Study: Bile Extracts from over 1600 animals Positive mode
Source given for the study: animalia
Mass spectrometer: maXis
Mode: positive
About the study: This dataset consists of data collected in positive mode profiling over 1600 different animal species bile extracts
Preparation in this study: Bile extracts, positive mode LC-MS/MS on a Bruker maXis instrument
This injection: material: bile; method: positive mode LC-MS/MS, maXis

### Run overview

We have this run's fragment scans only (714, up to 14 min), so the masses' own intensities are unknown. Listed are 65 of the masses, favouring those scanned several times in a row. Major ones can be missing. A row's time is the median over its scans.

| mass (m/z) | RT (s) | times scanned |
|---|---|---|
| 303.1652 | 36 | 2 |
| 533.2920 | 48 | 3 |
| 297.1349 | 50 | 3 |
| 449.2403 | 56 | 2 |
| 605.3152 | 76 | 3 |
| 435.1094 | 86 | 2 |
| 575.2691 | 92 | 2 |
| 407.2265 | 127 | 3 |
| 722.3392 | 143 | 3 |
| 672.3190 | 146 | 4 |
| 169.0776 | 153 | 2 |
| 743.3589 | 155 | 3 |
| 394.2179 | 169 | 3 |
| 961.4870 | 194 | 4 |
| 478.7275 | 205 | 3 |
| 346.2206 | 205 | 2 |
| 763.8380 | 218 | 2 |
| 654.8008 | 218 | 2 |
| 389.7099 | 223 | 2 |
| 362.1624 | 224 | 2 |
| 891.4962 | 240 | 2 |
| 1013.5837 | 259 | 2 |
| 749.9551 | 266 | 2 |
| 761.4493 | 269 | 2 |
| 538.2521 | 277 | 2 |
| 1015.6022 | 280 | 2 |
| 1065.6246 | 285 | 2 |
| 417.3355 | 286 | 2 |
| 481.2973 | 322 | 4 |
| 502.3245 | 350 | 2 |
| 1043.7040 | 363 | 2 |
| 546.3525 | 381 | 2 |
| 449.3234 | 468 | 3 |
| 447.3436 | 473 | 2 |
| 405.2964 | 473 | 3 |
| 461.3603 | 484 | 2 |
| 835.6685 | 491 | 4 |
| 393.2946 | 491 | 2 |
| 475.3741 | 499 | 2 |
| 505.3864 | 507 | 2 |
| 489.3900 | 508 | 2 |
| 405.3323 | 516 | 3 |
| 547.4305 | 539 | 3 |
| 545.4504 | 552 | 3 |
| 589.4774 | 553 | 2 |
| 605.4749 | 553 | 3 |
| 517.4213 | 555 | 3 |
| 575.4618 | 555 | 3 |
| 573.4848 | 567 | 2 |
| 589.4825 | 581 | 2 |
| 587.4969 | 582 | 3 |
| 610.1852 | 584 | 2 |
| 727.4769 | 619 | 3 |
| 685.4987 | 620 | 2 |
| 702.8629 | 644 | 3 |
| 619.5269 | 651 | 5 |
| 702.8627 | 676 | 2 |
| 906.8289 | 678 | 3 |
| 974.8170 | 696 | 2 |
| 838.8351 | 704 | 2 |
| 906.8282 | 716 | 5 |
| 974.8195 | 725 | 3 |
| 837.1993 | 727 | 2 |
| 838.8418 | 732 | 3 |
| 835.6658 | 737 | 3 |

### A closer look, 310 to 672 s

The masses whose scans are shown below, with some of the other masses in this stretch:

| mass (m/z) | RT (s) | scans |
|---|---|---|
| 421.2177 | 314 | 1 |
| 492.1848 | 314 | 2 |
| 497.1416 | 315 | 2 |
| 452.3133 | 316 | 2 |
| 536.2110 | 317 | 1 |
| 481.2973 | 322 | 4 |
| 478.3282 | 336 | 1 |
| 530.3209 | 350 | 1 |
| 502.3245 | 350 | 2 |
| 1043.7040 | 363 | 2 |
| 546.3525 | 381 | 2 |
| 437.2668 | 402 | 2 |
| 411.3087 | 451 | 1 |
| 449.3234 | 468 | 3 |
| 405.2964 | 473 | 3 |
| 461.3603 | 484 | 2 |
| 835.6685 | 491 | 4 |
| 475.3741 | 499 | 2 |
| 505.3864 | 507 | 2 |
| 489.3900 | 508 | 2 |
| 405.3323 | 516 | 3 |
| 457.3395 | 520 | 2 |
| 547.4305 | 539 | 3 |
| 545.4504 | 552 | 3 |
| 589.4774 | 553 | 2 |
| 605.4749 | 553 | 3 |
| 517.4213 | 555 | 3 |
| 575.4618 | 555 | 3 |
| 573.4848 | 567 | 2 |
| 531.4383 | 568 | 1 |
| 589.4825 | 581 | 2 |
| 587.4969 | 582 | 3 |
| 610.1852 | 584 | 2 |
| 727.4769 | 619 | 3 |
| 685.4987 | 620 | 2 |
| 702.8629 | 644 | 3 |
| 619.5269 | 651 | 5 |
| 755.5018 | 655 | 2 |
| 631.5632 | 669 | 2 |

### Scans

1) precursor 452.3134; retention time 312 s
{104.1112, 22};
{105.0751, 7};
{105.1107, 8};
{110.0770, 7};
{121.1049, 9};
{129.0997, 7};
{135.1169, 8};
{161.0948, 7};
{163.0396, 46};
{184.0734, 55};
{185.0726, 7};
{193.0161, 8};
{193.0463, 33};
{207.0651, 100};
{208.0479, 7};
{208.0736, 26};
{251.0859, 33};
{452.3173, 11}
Ion formula probably C22H47NO6P+. This scan alone may not settle the call.

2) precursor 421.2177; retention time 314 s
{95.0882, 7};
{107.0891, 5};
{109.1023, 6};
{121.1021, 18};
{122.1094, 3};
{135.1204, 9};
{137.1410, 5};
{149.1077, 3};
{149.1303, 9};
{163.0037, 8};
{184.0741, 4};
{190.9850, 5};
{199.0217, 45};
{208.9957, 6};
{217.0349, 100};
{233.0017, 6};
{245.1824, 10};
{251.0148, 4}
C21H34NaO7+; most likely C21H34O7 as [M+Na]+. No structure assigned. Estimated probability 0.74.
Annotated peaks:
- 109.1023: C8H13+
- 121.1021: C9H13+
- 199.0217: C6H8NaO6+
- 217.0349: C8H9O7+

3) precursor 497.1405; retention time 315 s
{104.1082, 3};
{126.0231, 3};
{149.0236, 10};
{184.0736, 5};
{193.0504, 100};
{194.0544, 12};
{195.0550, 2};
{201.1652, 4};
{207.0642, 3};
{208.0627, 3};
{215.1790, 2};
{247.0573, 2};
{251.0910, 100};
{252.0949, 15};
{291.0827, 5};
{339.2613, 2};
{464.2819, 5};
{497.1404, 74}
Ion formula probably C24H26NaO10+. Estimated probability 0.53.
Annotated peaks:
- 149.0236: C8H5O3+
- 193.0504: C10H9O4+
- 497.1404: precursor
Possible structures for C24H26O10 [M+Na]+ (probability):
- CC(O)COC(=O)c1ccc(C(=O)OCCOC(=O)c2ccc(C(=O)OCC(C)O)cc2)cc1: 10%
- O=C(OCCCO)c1ccc(C(=O)OCCOC(=O)c2ccc(C(=O)OCCCO)cc2)cc1 (in silico): 4%
- O=C(OCCCO)c1ccccc1C(=O)OCCOC(=O)c1ccccc1C(=O)OCCCO (in silico): 3%
- other: 83%

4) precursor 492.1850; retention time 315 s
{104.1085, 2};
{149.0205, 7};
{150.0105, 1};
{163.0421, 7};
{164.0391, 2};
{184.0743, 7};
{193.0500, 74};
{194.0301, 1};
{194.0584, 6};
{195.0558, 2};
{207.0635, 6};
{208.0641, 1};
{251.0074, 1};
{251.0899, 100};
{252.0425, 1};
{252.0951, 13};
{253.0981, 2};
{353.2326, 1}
C24H30NO10+; most likely C24H26O10 as [M+NH4]+. No structure assigned.

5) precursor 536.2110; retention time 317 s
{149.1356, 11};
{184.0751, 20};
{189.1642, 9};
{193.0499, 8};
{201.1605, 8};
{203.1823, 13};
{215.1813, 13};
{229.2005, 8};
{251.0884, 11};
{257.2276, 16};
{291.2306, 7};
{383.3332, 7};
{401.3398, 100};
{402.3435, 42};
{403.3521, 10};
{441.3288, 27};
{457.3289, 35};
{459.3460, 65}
No confident match or formula.

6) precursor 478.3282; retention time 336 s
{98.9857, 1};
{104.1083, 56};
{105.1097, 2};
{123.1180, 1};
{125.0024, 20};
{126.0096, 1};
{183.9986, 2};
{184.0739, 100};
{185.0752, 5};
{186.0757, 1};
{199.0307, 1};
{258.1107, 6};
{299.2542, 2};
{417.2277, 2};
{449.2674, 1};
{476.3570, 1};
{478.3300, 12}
Composition C24H49NO6P+; not identified further. Estimated probability 1.00. Class: Glycerophospholipids.
Annotated peaks:
- 104.1083: C5H14NO+
- 184.0739: C5H15NO4P+
- 258.1107: C8H21NO6P+
- 478.3300: precursor

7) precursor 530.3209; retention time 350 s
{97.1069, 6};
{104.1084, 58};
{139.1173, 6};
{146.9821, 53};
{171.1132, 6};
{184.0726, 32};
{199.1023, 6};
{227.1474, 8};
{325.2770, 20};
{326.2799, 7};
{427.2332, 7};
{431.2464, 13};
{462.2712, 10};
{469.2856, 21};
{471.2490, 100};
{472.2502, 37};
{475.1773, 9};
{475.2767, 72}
C25H50NNaO7P+; most likely C25H50NO7P as [M+Na]+. No structure assigned. Estimated probability 0.91. Class: Glycerophospholipids.
Annotated peaks:
- 104.1084: C5H14NO+
- 146.9821: C2H5NaO4P+
- 471.2490: C22H41NaO7P+ (loss of C3H9N)

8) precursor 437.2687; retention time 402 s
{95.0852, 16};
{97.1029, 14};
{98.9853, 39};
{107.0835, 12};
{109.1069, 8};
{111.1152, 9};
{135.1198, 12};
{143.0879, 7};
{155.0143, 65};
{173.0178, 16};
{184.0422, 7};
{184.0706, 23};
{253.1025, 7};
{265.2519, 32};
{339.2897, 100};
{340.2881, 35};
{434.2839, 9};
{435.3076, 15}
Ion formula probably C26H38NaO4+. This ion alone may not settle the call.

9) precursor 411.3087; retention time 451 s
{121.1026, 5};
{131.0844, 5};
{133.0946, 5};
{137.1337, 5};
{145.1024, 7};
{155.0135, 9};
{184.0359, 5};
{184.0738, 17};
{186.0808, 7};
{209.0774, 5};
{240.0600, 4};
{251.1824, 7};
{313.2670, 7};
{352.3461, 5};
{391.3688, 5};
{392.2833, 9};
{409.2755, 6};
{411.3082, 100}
Fragments with one fitting formula: 145.1024 C11H13+, 137.1337 C10H17+, 121.1026 C9H13+.

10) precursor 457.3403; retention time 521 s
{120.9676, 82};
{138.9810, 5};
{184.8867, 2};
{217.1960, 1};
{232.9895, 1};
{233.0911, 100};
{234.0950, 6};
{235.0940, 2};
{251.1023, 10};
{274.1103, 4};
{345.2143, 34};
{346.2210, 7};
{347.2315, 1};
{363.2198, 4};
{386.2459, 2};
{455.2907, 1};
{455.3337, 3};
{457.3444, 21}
Putatively Tris(2-ethylhexyl)phosphate (C24H51O4P, [M+Na]+): CCCCC(CC)COP(=O)(OCC(CC)CCCC)OCC(CC)CCCC.
Annotated peaks:
- 233.0911: C8H19NaO4P+
- 457.3444: precursor

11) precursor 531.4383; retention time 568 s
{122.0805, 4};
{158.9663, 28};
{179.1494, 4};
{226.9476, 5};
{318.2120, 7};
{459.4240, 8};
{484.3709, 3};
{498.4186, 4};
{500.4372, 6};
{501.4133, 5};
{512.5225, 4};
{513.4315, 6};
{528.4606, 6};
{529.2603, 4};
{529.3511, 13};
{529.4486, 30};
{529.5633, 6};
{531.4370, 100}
Composition C32H60NaO4+; not identified further. This scan alone may not settle the call.

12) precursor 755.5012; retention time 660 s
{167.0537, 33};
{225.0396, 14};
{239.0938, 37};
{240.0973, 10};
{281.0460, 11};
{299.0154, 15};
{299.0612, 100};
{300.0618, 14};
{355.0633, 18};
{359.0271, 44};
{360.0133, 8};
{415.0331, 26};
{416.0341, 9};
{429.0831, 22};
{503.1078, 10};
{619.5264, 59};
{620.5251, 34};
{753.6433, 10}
Likely siloxane background ion. Estimated probability 0.95.

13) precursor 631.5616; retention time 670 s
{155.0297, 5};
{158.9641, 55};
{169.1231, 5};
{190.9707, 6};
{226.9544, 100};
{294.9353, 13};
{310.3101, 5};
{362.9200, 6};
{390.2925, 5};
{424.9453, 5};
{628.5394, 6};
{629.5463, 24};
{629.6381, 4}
Likely inorganic or metal-containing ion. Estimated probability 0.80.

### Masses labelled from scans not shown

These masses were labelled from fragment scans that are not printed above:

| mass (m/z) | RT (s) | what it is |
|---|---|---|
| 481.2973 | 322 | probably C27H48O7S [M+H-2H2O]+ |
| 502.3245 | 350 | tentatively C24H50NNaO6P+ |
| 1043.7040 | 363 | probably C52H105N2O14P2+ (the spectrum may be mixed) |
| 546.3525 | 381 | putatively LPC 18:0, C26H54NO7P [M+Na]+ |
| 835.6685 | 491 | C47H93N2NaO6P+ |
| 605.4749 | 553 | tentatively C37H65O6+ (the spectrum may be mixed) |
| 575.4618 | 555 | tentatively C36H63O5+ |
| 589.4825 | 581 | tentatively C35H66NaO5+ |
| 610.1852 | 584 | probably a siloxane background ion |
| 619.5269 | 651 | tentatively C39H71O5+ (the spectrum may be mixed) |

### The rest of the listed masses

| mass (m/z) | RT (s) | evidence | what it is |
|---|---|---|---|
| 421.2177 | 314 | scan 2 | probably C21H34O7 [M+Na]+ |
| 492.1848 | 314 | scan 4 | probably C24H26O10 [M+NH4]+ |
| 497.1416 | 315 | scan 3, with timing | probably [M+Na]+ of the molecule that gives 492.1848 (C24H26O10) |
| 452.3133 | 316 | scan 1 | tentatively C22H47NO6P+ |
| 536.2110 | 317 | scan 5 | unassigned |
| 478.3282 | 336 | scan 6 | C24H49NO6P+ |
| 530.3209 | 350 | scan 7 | probably C25H50NO7P [M+Na]+ |
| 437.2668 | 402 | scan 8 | tentatively C26H38NaO4+ |
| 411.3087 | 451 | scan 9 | unassigned |
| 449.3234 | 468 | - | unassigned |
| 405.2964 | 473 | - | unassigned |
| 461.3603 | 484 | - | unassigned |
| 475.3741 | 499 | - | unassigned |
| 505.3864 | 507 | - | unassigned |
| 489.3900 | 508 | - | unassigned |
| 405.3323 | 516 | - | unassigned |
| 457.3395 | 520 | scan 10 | putatively Tris(2-ethylhexyl)phosphate, C24H51O4P [M+Na]+, usually a lab contaminant |
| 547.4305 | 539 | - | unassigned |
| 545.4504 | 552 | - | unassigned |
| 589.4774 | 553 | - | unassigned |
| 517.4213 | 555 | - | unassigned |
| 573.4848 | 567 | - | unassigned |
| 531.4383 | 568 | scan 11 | probably C32H60NaO4+ |
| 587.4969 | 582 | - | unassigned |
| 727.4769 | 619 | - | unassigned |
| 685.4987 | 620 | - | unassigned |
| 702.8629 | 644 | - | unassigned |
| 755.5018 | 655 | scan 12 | probably a siloxane background ion |
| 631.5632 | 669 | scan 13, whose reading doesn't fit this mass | unassigned |

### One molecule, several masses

- At 314 s, 2 masses probably come from one molecule, C24H26O10: 492.1848 [M+NH4]+ and 497.1416 [M+Na]+.